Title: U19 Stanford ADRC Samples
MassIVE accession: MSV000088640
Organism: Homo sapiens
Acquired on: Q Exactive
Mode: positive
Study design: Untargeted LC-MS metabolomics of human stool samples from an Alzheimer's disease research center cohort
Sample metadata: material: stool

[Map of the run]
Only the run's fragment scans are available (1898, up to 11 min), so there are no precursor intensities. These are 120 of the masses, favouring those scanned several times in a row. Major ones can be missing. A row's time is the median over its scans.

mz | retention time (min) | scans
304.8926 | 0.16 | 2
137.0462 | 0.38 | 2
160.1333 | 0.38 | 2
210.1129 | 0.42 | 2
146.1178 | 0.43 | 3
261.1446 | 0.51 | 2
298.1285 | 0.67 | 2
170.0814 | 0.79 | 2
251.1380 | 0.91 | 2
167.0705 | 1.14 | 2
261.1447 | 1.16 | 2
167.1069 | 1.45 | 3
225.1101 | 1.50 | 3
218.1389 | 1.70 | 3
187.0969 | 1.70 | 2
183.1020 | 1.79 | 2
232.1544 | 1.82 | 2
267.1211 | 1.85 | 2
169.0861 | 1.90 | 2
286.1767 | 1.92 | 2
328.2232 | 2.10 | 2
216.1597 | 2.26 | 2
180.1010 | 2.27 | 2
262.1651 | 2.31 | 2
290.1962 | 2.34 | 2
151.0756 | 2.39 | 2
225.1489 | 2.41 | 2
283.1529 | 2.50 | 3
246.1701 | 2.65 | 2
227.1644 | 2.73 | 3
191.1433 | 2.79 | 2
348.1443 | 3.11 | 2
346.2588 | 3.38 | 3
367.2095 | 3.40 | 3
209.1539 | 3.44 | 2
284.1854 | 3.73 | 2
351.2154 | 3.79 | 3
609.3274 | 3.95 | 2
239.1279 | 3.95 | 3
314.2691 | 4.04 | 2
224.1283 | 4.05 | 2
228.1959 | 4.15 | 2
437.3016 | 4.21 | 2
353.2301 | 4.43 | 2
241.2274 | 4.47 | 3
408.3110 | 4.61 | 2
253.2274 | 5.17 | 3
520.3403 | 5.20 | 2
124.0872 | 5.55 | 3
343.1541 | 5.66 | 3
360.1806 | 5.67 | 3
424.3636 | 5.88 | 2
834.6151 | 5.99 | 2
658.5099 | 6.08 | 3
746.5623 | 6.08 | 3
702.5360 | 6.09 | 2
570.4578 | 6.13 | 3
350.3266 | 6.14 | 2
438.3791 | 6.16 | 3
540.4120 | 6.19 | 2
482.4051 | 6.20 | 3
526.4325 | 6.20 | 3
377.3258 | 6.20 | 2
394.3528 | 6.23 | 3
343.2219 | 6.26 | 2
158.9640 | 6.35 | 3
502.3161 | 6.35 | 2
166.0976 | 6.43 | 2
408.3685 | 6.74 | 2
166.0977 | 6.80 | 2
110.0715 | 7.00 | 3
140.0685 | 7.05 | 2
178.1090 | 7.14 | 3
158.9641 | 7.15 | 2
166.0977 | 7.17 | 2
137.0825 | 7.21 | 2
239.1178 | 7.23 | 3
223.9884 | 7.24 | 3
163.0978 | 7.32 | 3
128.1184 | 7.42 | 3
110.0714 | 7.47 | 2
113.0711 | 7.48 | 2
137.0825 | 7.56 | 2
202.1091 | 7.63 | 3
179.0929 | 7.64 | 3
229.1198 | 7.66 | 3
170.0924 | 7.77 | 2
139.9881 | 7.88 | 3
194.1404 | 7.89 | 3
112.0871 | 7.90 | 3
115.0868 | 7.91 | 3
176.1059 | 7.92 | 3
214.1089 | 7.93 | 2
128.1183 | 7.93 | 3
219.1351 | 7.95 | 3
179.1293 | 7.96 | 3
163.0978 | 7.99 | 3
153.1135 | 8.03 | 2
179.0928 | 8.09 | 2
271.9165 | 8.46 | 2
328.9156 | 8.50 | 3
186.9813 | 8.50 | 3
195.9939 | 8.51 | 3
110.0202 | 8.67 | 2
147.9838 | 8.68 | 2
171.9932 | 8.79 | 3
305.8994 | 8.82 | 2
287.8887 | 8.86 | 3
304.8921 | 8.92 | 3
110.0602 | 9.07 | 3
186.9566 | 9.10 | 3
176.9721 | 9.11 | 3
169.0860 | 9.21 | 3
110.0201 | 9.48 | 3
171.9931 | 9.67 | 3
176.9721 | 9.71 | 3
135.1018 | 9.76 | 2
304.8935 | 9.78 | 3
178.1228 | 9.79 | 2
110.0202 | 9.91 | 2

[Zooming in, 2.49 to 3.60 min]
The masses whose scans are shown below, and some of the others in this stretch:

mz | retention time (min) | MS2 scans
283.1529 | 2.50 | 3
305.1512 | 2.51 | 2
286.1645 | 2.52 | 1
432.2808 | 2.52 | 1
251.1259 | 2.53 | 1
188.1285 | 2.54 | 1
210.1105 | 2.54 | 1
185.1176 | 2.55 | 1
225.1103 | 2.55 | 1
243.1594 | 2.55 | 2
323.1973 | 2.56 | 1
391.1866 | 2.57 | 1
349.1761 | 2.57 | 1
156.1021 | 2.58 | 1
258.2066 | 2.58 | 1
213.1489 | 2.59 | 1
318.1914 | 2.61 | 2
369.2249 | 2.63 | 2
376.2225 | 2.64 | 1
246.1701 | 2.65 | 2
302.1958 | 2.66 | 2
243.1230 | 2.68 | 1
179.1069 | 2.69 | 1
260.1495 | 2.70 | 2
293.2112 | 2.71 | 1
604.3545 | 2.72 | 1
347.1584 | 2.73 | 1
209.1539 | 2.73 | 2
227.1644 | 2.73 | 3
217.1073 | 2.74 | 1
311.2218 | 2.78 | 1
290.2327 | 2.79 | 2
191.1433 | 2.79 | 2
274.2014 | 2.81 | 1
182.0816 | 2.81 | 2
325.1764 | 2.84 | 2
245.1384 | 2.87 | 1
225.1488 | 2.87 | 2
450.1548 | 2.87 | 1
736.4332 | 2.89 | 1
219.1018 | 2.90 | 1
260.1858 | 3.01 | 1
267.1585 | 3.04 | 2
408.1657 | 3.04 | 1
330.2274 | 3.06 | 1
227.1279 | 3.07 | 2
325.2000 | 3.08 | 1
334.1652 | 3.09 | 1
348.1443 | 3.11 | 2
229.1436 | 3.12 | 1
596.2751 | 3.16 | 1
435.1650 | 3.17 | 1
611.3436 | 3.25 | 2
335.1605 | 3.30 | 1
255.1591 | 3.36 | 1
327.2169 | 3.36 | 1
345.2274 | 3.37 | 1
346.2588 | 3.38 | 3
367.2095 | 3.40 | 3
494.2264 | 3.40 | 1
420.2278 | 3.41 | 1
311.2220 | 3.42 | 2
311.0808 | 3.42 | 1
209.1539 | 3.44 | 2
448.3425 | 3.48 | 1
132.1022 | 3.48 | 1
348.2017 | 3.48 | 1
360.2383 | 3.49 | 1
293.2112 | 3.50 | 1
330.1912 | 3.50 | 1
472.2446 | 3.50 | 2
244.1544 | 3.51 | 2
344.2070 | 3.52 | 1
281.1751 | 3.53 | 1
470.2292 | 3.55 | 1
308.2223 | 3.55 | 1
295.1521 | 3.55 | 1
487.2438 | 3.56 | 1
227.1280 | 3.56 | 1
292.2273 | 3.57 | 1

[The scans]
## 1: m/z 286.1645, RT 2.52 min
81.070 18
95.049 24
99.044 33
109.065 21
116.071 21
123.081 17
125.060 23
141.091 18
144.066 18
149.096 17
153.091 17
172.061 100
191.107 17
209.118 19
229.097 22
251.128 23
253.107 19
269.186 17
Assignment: Best ion formula, uncertain: C14H24NO5+. Confidence 0.75.
Peak assignments:
  251.128 C14H19O4+ (loss of H2O + NH3)
  209.118 C12H17O3+ (loss of C2H7NO2)
  191.107 C12H15O2+
  172.061 C7H10NO4+ (loss of C7H14O)
  153.091 C9H13O2+ (loss of C5H11NO3)
  149.096 C10H13O+ (loss of C4H11NO4)
  141.091 C8H13O2+ (loss of C6H11NO3)
  125.060 C7H9O2+ (loss of C7H15NO3)
  123.081 C8H11O+ (loss of C6H13NO4)
  109.065 C7H9O+ (loss of C7H15NO4)
  99.044 C5H7O2+ (loss of C9H17NO3)
  95.049 C6H7O+ (loss of C8H17NO4)
  81.070 C6H9+

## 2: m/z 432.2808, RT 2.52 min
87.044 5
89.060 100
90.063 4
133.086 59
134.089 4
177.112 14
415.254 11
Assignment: Likely Nonaethylene glycol, OCCOCCOCCOCCOCCOCCOCCOCCOCCO (C18H38O10, [M+NH4]+). Confidence 0.88. Likely class: Organooxygen compounds.
Structure candidates for C18H38O10 [M+NH4]+, most likely first:
  Nonaethylene glycol, OCCOCCOCCOCCOCCOCCOCCOCCOCCO (88%)
  none of these (12%)
Peak assignments:
  415.254 C18H39O10+ (loss of NH3)
  177.112 C8H17O4+ from *CCOCCOCCOCCO
  133.086 C6H13O3+ from *CCOCCOCCO
  89.060 C4H9O2+ from *CCOCCO
  87.044 C4H7O2+

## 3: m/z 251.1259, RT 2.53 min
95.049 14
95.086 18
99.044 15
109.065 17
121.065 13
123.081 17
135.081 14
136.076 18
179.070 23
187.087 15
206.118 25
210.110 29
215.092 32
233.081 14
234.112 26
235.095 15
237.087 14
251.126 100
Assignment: Ion formula C12H20NaO4+; adduct and structure open. Another ion of the same compound would help confirm this.

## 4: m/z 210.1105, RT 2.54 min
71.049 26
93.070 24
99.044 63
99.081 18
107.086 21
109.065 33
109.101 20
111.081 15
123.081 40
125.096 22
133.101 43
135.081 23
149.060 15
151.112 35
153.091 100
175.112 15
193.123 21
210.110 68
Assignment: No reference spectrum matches. No confident formula. By mass alone: 125.096 C8H13O+, 109.101 C8H13+, 71.049 C4H7O+.

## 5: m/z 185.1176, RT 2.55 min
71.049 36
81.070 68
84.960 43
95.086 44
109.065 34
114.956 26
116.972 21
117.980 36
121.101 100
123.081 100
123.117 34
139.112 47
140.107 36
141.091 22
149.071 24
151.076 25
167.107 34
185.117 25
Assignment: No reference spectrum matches. No confident formula. Losses from the precursor: H2O to 167.107, CH2O2 to 139.112, CH2O2 + H2O to 121.101. By mass alone: 141.091 C8H13O2+, 140.107 C8H14NO+, 139.112 C9H15O+, 123.117 C9H15+, 121.101 C9H13+, 95.086 C7H11+, 81.070 C6H9+, 71.049 C4H7O+.

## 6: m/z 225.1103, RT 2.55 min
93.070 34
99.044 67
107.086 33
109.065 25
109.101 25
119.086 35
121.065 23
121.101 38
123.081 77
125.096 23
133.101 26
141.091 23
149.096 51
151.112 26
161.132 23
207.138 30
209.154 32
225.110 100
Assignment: Best ion formula, uncertain: C10H18NaO4+. The call may need more than this one scan. Confidence 0.67.
Peak assignments:
  225.110 precursor
  151.112 C10H15O+
  149.096 C10H13O+
  141.091 C8H13O2+ (loss of C2H5NaO2)
  133.101 C10H13+
  125.096 C8H13O+ (loss of C2H5NaO3)
  123.081 C8H11O+
  121.101 C9H13+
  121.065 C8H9O+
  119.086 C9H11+
  109.101 C8H13+ (loss of C2H5NaO4)
  109.065 C7H9O+
  107.086 C8H11+
  99.044 C5H7O2+ (loss of C5H11NaO2)
  93.070 C7H9+

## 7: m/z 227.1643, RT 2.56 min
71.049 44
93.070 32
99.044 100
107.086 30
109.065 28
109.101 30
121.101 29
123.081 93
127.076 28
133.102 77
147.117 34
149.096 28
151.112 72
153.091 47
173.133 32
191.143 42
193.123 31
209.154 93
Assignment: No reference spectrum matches. No confident formula. Losses from the precursor: H2O to 209.154, 2 H2O to 191.143, 3 H2O to 173.133. By mass alone: 127.076 C7H11O2+, 121.101 C9H13+, 109.101 C8H13+, 107.086 C8H11+, 93.070 C7H9+, 71.049 C4H7O+.

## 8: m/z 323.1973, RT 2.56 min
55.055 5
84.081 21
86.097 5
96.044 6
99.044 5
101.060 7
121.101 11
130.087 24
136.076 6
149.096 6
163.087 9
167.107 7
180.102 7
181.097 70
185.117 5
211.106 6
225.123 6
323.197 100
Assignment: Best ion formula, uncertain: C17H27N2O4+. Confidence 0.60.
Peak assignments:
  323.197 precursor
  225.123 C11H17N2O3+ (loss of C6H10O)
  185.117 C10H17O3+ (loss of C7H10N2O)
  181.097 C9H13N2O2+ (loss of C8H14O2)
  180.102 C10H14NO2+ (loss of C7H13NO2)
  167.107 C10H15O2+ (loss of C7H12N2O2)
  163.087 C9H11N2O+ (loss of C8H16O3)
  149.096 C10H13O+ (loss of C7H14N2O3)
  136.076 C8H10NO+ (loss of C9H17NO3)
  130.087 C6H12NO2+ (loss of C11H15NO2)
  121.101 C9H13+
  101.060 C5H9O2+
  99.044 C5H7O2+
  96.044 C5H6NO+
  86.097 C5H12N+
  84.081 C5H10N+
  55.055 C4H7+

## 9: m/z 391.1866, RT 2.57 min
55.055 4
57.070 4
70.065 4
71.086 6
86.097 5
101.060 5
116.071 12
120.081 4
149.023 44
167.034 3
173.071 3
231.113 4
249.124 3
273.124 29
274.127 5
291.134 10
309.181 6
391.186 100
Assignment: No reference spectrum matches. Tentative formulas, best first: C20H27N2O6+ 0.59. Assuming C20H27N2O6+: fragment formulas: 309.181 C16H25N2O4+, 291.134 C15H19N2O4+, 273.124 C15H17N2O3+, 249.124 C13H17N2O3+, 231.113 C13H15N2O2+, 173.071 C10H9N2O+, 167.034 C8H7O4+, 149.023 C8H5O3+, 120.081 C8H10N+, 116.071 C5H10NO2+, 101.060 C5H9O2+, 86.097 C5H12N+, 71.086 C5H11+, 70.065 C4H8N+, 57.070 C4H9+, 55.055 C4H7+.

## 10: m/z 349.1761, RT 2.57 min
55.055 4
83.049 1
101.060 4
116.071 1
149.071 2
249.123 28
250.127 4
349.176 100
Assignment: Likely formula C18H24N2O5 ([M+H]+, ion C18H25N2O5+). This scan alone may not settle the call. Confidence 0.77.
Peak assignments:
  349.176 precursor
  249.123 C13H17N2O3+ (loss of C5H8O2)
  149.071 C8H9N2O+
  116.071 C5H10NO2+
  101.060 C5H9O2+
  83.049 C5H7O+
  55.055 C4H7+

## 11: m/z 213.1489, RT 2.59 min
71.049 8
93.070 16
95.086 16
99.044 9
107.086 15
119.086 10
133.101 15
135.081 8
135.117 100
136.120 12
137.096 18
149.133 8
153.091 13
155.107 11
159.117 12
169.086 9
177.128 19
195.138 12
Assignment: Likely formula C12H20O3 ([M+H]+, ion C12H21O3+). This scan alone may not settle the call. Confidence 0.87.
Structure candidates for C12H20O3 [M+H]+, most likely first:
  cucurbic acid, CCC=CCC1C(O)CCC1CC(=O)O (6%)
  CC1C(C2(C)CCC(=O)O2)CCC1(C)O (5%)
  CC(=O)C=C1C(C)(C)CC(O)CC1(C)O (4%)
  none of these (85%)
Peak assignments:
  195.138 C12H19O2+ (loss of H2O)
  177.128 C12H17O+ (loss of 2 H2O)
  169.086 C9H13O3+ (loss of C3H8)
  159.117 C12H15+ (loss of 3 H2O)
  155.107 C9H15O2+ (loss of C3H6O)
  153.091 C9H13O2+ (loss of C3H8O)
  149.133 C11H17+ (loss of CH2O2 + H2O)
  137.096 C9H13O+ (loss of C3H8O2)
  135.117 C10H15+ (loss of C2H6O3)
  135.081 C9H11O+
  133.101 C10H13+
  119.086 C9H11+
  107.086 C8H11+ (loss of C4H10O3)
  99.044 C5H7O2+ (loss of C7H14O)
  95.086 C7H11+ (loss of C5H10O3)
  93.070 C7H9+ (loss of C5H12O3)
  71.049 C4H7O+ (loss of C8H14O2)

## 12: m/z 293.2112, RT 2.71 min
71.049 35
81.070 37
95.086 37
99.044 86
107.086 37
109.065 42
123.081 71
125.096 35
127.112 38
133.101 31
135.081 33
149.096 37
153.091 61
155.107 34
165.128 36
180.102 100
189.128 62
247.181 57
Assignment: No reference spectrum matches. No confident formula. By mass alone: 165.128 C11H17O+, 133.101 C10H13+, 127.112 C8H15O+, 125.096 C8H13O+, 123.081 C8H11O+, 107.086 C8H11+, 95.086 C7H11+, 81.070 C6H9+, 71.049 C4H7O+.

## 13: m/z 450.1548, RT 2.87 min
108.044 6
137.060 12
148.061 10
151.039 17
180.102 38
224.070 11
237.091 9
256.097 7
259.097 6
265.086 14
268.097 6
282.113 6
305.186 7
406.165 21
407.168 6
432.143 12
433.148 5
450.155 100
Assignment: Likely formula C25H23NO7 ([M+H]+, ion C25H24NO7+). Confidence 0.92.
Peak assignments:
  450.155 precursor
  432.143 C25H22NO6+ (loss of H2O)
  406.165 C24H24NO5+ (loss of CO2)
  282.113 C17H16NO3+ (loss of C8H8O4)
  268.097 C16H14NO3+ (loss of C9H10O4)
  265.086 C17H13O3+ (loss of C8H11NO4)
  259.097 C15H15O4+ (loss of C10H9NO3)
  256.097 C15H14NO3+ (loss of C10H10O4)
  237.091 C16H13O2+
  224.070 C14H10NO2+
  180.102 C10H14NO2+
  151.039 C8H7O3+
  148.061 C5H10NO4+
  137.060 C8H9O2+
  108.044 C6H6NO+

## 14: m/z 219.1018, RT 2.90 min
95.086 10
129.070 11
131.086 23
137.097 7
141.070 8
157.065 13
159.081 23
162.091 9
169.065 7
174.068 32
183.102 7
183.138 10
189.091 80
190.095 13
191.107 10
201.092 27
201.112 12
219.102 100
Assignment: Ion formula C13H15O3+; adduct and structure open. Confidence 1.00.
Peak assignments:
  219.102 precursor
  201.092 C13H13O2+ (loss of H2O)
  191.107 C12H15O2+ (loss of CO)
  189.091 C12H13O2+ (loss of CH2O)
  174.068 C11H10O2+•
  169.065 C12H9O+
  159.081 C11H11O+ (loss of C2H4O2)
  157.065 C11H9O+ (loss of C2H6O2)
  141.070 C11H9+ (loss of C2H6O3)
  137.097 C9H13O+ (loss of C4H2O2)
  131.086 C10H11+ (loss of C3H4O3)
  129.070 C10H9+ (loss of C3H6O3)
  95.086 C7H11+ (loss of C6H4O3)

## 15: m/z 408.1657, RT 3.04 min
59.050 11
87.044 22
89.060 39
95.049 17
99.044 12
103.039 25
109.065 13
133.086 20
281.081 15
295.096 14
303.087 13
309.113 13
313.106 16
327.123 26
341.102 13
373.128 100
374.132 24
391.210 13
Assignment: Likely formula C20H22O8 ([M+NH4]+, ion C20H26NO8+). Confidence 0.94.
Peak assignments:
  373.128 C20H21O7+ (loss of H2O + NH3)
  341.102 C19H17O6+
  327.123 C19H19O5+
  313.106 C18H17O5+
  309.113 C19H17O4+
  303.087 C16H15O6+ (loss of C4H11NO2)
  295.096 C18H15O4+
  281.081 C17H13O4+
  133.086 C6H13O3+
  109.065 C7H9O+
  103.039 C4H7O3+
  99.044 C5H7O2+
  95.049 C6H7O+
  89.060 C4H9O2+
  87.044 C4H7O2+
  59.050 C3H7O+

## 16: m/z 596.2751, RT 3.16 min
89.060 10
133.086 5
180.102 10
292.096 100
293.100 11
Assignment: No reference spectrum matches. Tentative formulas, best first: C26H46NO12S+ 0.09. By mass alone: 89.060 C4H9O2+.

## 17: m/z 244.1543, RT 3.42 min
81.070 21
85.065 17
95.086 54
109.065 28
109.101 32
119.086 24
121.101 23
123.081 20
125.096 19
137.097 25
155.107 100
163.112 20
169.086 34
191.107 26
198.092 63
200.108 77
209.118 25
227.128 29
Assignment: Ion formula C12H22NO4+; adduct and structure open. Confidence 1.00.
Peak assignments:
  227.128 C12H19O4+ (loss of NH3)
  209.118 C12H17O3+ (loss of H2O + NH3)
  191.107 C12H15O2+ (loss of 2 H2O + NH3)
  169.086 C9H13O3+ (loss of C3H9NO)
  163.112 C11H15O+
  155.107 C9H15O2+ (loss of C3H7NO2)
  137.097 C9H13O+ (loss of C3H9NO3)
  125.096 C8H13O+ (loss of C4H9NO3)
  123.081 C8H11O+ (loss of C4H11NO3)
  121.101 C9H13+ (loss of C3H9NO4)
  119.086 C9H11+
  109.101 C8H13+ (loss of C4H9NO4)
  109.065 C7H9O+ (loss of C5H13NO3)
  95.086 C7H11+ (loss of C5H11NO4)
  85.065 C5H9O+ (loss of C7H13NO3)
  81.070 C6H9+ (loss of C6H13NO4)

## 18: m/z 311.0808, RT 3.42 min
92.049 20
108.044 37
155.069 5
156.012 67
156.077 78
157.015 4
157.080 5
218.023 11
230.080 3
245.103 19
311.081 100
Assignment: Sulfadimethoxine, C12H14N4O4S, [M+H]+, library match (level 2). SMILES COc1cc(NS(=O)(=O)c2ccc(N)cc2)nc(OC)n1 Alternative with the same formula: Sulfadoxine (COc1ncnc(NS(=O)(=O)c2ccc(N)cc2)c1OC). Compound class: Benzenoids / Benzene and substituted derivatives.
Peak assignments:
  311.081 precursor
  245.103 C12H13N4O2+ (loss of H2O2S)
  218.023 C6H8N3O4S+ (loss of C6H7N)
  156.077 C6H10N3O2+ (loss of C6H5NO2S)
  156.012 C6H6NO2S+ (loss of C6H9N3O2)
  108.044 C6H6NO+
  92.049 C6H6N+

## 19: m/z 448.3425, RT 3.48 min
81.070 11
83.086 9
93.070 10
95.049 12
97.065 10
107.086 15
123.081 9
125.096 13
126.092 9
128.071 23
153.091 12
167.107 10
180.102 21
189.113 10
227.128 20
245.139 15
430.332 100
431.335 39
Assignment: Ion formula C27H46NO4+; adduct and structure open. Confidence 0.90.
Peak assignments:
  430.332 C27H44NO3+ (loss of H2O)
  227.128 C12H19O4+
  189.113 C9H17O4+
  180.102 C10H14NO2+
  167.107 C10H15O2+
  153.091 C9H13O2+
  128.071 C6H10NO2+
  126.092 C7H12NO+
  125.096 C8H13O+
  123.081 C8H11O+
  107.086 C8H11+
  97.065 C6H9O+
  95.049 C6H7O+
  93.070 C7H9+
  83.086 C6H11+
  81.070 C6H9+

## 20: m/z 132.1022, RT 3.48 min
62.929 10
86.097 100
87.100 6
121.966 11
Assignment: Likely formula C6H13NO2 ([M+H]+, ion C6H14NO2+). Confidence 1.00. Likely class: Carboxylic acids and derivatives.
Structure candidates for C6H13NO2 [M+H]+, most likely first:
  Leucine, CC(C)CC(N)C(=O)O (34%)
  Isoleucine, CCC(C)C(N)C(=O)O (13%)
  none of these (53%)
Peak assignments:
  86.097 C5H12N+ (loss of CH2O2)

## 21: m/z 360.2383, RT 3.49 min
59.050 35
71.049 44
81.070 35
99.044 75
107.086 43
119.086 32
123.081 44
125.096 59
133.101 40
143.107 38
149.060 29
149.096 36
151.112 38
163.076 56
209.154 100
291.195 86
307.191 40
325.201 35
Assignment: Likely formula C18H30O6 ([M+NH4]+, ion C18H34NO6+). Confidence 0.96.
Peak assignments:
  325.201 C18H29O5+ (loss of H2O + NH3)
  307.191 C18H27O4+ (loss of 2 H2O + NH3)
  209.154 C13H21O2+ (loss of C5H13NO4)
  163.076 C10H11O2+
  151.112 C10H15O+
  149.096 C10H13O+
  149.060 C9H9O2+
  143.107 C8H15O2+
  133.101 C10H13+
  125.096 C8H13O+
  123.081 C8H11O+
  119.086 C9H11+
  107.086 C8H11+
  99.044 C5H7O2+
  81.070 C6H9+
  71.049 C4H7O+
  59.050 C3H7O+

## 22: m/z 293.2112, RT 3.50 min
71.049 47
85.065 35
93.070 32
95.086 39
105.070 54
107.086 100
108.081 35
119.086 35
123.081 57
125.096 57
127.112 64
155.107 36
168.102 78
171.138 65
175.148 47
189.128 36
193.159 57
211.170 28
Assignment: Ion formula C18H29O3+; adduct and structure open. Confidence 1.00.
Peak assignments:
  211.170 C13H23O2+ (loss of C5H6O)
  193.159 C13H21O+ (loss of C5H8O2)
  189.128 C13H17O+ (loss of C5H12O2)
  175.148 C13H19+ (loss of C5H10O3)
  171.138 C10H19O2+ (loss of C8H10O)
  155.107 C9H15O2+ (loss of C9H14O)
  127.112 C8H15O+ (loss of C10H14O2)
  125.096 C8H13O+ (loss of C10H16O2)
  123.081 C8H11O+ (loss of C10H18O2)
  119.086 C9H11+ (loss of C9H18O3)
  107.086 C8H11+ (loss of C10H18O3)
  105.070 C8H9+ (loss of C10H20O3)
  95.086 C7H11+ (loss of C11H18O3)
  93.070 C7H9+
  85.065 C5H9O+
  71.049 C4H7O+

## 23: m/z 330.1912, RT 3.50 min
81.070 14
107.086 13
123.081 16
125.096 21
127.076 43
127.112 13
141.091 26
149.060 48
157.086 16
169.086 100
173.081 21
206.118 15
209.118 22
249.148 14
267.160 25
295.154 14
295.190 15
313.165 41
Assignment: Likely formula C16H24O6 ([M+NH4]+, ion C16H28NO6+). Confidence 0.89.
Peak assignments:
  313.165 C16H25O6+ (loss of NH3)
  295.154 C16H23O5+ (loss of H2O + NH3)
  267.160 C15H23O4+ (loss of CH5NO2)
  249.148 C15H21O3+
  209.118 C12H17O3+ (loss of C4H11NO3)
  173.081 C8H13O4+ (loss of C8H15NO2)
  169.086 C9H13O3+ (loss of C7H15NO3)
  157.086 C8H13O3+ (loss of C8H15NO3)
  149.060 C9H9O2+
  141.091 C8H13O2+ (loss of C8H15NO4)
  127.112 C8H15O+
  127.076 C7H11O2+
  125.096 C8H13O+
  123.081 C8H11O+
  107.086 C8H11+
  81.070 C6H9+

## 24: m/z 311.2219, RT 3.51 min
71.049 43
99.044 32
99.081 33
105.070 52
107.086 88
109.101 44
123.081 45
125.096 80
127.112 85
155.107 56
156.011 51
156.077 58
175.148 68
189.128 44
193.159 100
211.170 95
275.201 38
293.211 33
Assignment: Ion formula C18H31O4+; adduct and structure open. Confidence 1.00.
Peak assignments:
  293.211 C18H29O3+ (loss of H2O)
  275.201 C18H27O2+ (loss of 2 H2O)
  211.170 C13H23O2+ (loss of C5H8O2)
  193.159 C13H21O+ (loss of C5H10O3)
  175.148 C13H19+ (loss of C5H12O4)
  155.107 C9H15O2+ (loss of C9H16O2)
  127.112 C8H15O+ (loss of C10H16O3)
  125.096 C8H13O+ (loss of C10H18O3)
  123.081 C8H11O+ (loss of C10H20O3)
  109.101 C8H13+
  107.086 C8H11+
  105.070 C8H9+
  99.081 C6H11O+
  99.044 C5H7O2+
  71.049 C4H7O+

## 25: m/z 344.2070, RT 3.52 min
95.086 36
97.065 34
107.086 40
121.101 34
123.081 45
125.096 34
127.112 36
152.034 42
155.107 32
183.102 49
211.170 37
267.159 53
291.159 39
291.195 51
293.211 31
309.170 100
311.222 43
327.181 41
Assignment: Ion formula C17H30NO6+; adduct and structure open. Confidence 0.96.
Peak assignments:
  327.181 C17H27O6+ (loss of NH3)
  309.170 C17H25O5+ (loss of H2O + NH3)
  291.159 C17H23O4+ (loss of 2 H2O + NH3)
  267.159 C15H23O4+ (loss of C2H7NO2)
  211.170 C13H23O2+ (loss of C4H7NO4)
  183.102 C10H15O3+ (loss of C7H15NO3)
  155.107 C9H15O2+ (loss of C8H15NO4)
  152.034 C7H6NO3+
  127.112 C8H15O+
  125.096 C8H13O+
  123.081 C8H11O+
  121.101 C9H13+
  107.086 C8H11+
  97.065 C6H9O+
  95.086 C7H11+

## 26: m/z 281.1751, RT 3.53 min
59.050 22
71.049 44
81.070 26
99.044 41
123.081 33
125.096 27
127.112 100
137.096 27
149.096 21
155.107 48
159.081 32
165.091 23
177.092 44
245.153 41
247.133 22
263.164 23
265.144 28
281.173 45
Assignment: Ion formula C16H25O4+; adduct and structure open. Confidence 0.99.
Peak assignments:
  281.173 precursor
  265.144 C15H21O4+ (loss of CH4)
  263.164 C16H23O3+ (loss of H2O)
  247.133 C15H19O3+
  245.153 C16H21O2+ (loss of 2 H2O)
  177.092 C11H13O2+ (loss of C5H12O2)
  165.091 C10H13O2+ (loss of C6H12O2)
  155.107 C9H15O2+ (loss of C7H10O2)
  149.096 C10H13O+ (loss of C6H12O3)
  137.096 C9H13O+ (loss of C7H12O3)
  127.112 C8H15O+ (loss of C8H10O3)
  125.096 C8H13O+ (loss of C8H12O3)
  123.081 C8H11O+ (loss of C8H14O3)
  99.044 C5H7O2+ (loss of C11H18O2)
  81.070 C6H9+
  71.049 C4H7O+
  59.050 C3H7O+

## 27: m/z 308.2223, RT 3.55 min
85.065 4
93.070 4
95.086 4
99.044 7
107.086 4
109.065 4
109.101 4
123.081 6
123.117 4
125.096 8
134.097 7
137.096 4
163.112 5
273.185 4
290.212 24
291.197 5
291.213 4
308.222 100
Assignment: Ion formula C18H30NO3+; adduct and structure open. Confidence 1.00.
Peak assignments:
  308.222 precursor
  291.197 C18H27O3+ (loss of NH3)
  290.212 C18H28NO2+ (loss of H2O)
  273.185 C18H25O2+ (loss of H2O + NH3)
  163.112 C11H15O+ (loss of C7H15NO2)
  137.096 C9H13O+ (loss of C9H17NO2)
  134.097 C9H12N+ (loss of C9H18O3)
  125.096 C8H13O+ (loss of C10H17NO2)
  123.117 C9H15+ (loss of C9H15NO3)
  123.081 C8H11O+ (loss of C10H19NO2)
  109.101 C8H13+ (loss of C10H17NO3)
  109.065 C7H9O+ (loss of C11H21NO2)
  107.086 C8H11+
  99.044 C5H7O2+
  95.086 C7H11+
  93.070 C7H9+
  85.065 C5H9O+

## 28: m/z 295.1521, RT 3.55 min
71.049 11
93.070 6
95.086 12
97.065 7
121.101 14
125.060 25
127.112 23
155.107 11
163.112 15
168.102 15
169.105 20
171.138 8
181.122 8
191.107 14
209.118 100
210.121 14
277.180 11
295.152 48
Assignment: Ion formula C14H24NaO5+; adduct and structure open. Another ion of the same compound would help confirm this. Confidence 0.94.
Peak assignments:
  295.152 precursor
  209.118 C12H17O3+
  191.107 C12H15O2+
  181.122 C11H17O2+ (loss of C3H7NaO3)
  171.138 C10H19O2+ (loss of C4H5NaO3)
  163.112 C11H15O+
  155.107 C9H15O2+ (loss of C5H9NaO3)
  127.112 C8H15O+ (loss of C6H9NaO4)
  125.060 C7H9O2+ (loss of C7H15NaO3)
  121.101 C9H13+ (loss of C5H11NaO5)
  97.065 C6H9O+ (loss of C8H15NaO4)
  95.086 C7H11+
  93.070 C7H9+
  71.049 C4H7O+

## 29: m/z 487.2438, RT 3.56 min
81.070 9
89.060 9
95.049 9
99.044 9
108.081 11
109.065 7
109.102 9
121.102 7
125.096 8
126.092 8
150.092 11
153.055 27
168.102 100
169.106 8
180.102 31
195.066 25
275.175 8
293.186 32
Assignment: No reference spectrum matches. Tentative formulas, best first: C26H35N2O7+ 0.31. By mass alone: 153.055 C8H9O3+, 150.092 C9H12NO+, 126.092 C7H12NO+, 125.096 C8H13O+, 121.102 C9H13+, 109.102 C8H13+, 108.081 C7H10N+, 89.060 C4H9O2+, 81.070 C6H9+.

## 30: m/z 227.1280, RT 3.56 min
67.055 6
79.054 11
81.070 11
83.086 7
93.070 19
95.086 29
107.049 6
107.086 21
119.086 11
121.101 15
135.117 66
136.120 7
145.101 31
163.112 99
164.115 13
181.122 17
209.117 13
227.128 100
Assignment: Ion formula C12H19O4+; adduct and structure open. Confidence 1.00.
Peak assignments:
  227.128 precursor
  209.117 C12H17O3+ (loss of H2O)
  181.122 C11H17O2+ (loss of CH2O2)
  163.112 C11H15O+ (loss of CH2O2 + H2O)
  145.101 C11H13+
  135.117 C10H15+ (loss of C2H4O4)
  121.101 C9H13+ (loss of C3H6O4)
  119.086 C9H11+ (loss of C3H8O4)
  107.086 C8H11+ (loss of C4H8O4)
  107.049 C7H7O+ (loss of C5H12O3)
  95.086 C7H11+ (loss of C5H8O4)
  93.070 C7H9+ (loss of C5H10O4)
  83.086 C6H11+ (loss of C6H8O4)
  81.070 C6H9+ (loss of C6H10O4)
  79.054 C6H7+ (loss of C6H12O4)
  67.055 C5H7+ (loss of C7H12O4)

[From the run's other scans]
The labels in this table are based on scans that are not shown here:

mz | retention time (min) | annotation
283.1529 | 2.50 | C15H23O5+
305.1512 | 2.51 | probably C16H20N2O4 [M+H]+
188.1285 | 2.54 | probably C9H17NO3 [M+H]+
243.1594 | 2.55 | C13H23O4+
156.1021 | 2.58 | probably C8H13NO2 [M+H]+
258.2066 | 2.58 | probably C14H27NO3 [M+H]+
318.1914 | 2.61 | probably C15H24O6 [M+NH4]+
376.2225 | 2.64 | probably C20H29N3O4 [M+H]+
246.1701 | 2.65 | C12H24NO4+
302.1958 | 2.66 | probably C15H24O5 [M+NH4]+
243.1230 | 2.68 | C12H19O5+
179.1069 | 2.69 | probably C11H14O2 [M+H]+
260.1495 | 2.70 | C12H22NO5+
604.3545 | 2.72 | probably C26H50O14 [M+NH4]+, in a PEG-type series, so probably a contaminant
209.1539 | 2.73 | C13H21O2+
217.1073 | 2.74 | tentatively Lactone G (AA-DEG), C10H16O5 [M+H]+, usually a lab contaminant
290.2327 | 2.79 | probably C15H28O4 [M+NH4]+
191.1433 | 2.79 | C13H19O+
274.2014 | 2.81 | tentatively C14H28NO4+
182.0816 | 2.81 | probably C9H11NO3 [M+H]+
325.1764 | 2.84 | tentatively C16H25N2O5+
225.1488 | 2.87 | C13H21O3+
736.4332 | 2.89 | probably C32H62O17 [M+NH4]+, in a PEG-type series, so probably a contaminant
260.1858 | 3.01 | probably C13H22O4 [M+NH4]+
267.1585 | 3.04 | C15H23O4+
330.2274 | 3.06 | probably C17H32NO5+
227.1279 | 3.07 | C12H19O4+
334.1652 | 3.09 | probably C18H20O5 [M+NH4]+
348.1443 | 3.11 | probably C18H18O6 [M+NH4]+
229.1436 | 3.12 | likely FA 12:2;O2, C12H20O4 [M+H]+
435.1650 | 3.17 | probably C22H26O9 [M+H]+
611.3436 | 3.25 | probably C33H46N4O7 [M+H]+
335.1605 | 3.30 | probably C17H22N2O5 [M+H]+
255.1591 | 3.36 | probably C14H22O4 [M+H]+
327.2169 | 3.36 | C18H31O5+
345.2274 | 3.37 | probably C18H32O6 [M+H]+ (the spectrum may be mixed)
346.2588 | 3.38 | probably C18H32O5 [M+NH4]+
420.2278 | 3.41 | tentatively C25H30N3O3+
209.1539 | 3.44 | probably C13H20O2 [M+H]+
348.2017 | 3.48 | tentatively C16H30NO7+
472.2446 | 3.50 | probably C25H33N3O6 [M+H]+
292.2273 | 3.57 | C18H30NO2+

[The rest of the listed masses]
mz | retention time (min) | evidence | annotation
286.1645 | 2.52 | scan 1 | tentatively C14H24NO5+
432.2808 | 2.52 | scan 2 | likely Nonaethylene glycol, C18H38O10 [M+NH4]+, usually a lab contaminant
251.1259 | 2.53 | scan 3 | probably C12H20NaO4+
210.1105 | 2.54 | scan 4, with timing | probably [M+Na]+ of the molecule that gives 188.1285 (C9H17NO3)
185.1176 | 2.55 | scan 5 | unassigned
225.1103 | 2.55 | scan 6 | tentatively C10H18NaO4+
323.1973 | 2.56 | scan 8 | tentatively C17H27N2O4+
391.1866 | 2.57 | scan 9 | unassigned
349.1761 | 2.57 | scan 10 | probably C18H24N2O5 [M+H]+
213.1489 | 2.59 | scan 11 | probably C12H20O3 [M+H]+
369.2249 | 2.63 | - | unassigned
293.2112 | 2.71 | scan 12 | unassigned
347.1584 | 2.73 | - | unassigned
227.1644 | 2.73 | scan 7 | unassigned
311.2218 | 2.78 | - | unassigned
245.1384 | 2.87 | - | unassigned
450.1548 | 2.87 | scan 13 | probably C25H23NO7 [M+H]+
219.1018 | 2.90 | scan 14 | C13H15O3+
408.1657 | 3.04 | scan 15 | probably C20H22O8 [M+NH4]+
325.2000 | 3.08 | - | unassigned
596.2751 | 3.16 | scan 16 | unassigned
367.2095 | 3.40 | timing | probably [M+Na]+ of the molecule that gives 345.2274 (C18H32O6)
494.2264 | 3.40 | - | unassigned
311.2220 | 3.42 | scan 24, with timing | probably [M+H-H2O]+ of the molecule that gives 346.2588 (C18H32O5)
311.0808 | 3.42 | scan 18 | putatively Sulfadimethoxine or an isomer, C12H14N4O4S [M+H]+, often an added standard
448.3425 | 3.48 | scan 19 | C27H46NO4+
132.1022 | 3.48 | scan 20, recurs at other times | probably C6H13NO2 [M+H]+ (perhaps background, or a peak's tail)
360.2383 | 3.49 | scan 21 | probably C18H30O6 [M+NH4]+
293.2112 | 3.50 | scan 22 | C18H29O3+
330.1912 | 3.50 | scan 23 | probably C16H24O6 [M+NH4]+
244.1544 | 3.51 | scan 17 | C12H22NO4+
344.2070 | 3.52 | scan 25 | C17H30NO6+
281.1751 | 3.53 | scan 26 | C16H25O4+
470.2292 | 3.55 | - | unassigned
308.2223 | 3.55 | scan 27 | C18H30NO3+
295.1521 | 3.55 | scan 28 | probably C14H24NaO5+
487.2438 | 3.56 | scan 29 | unassigned
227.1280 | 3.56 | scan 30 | C12H19O4+

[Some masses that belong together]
- At 2.54 min, 2 masses probably come from one molecule, C9H17NO3: 188.1285 [M+H]+ and 210.1105 [M+Na]+.
- At 3.37 min, 2 masses probably come from one molecule, C18H32O6: 345.2274 [M+H]+ and 367.2095 [M+Na]+.
- At 3.38 min, 2 masses probably come from one molecule, C18H32O5: 346.2588 [M+NH4]+ and 311.2220 [M+H-H2O]+.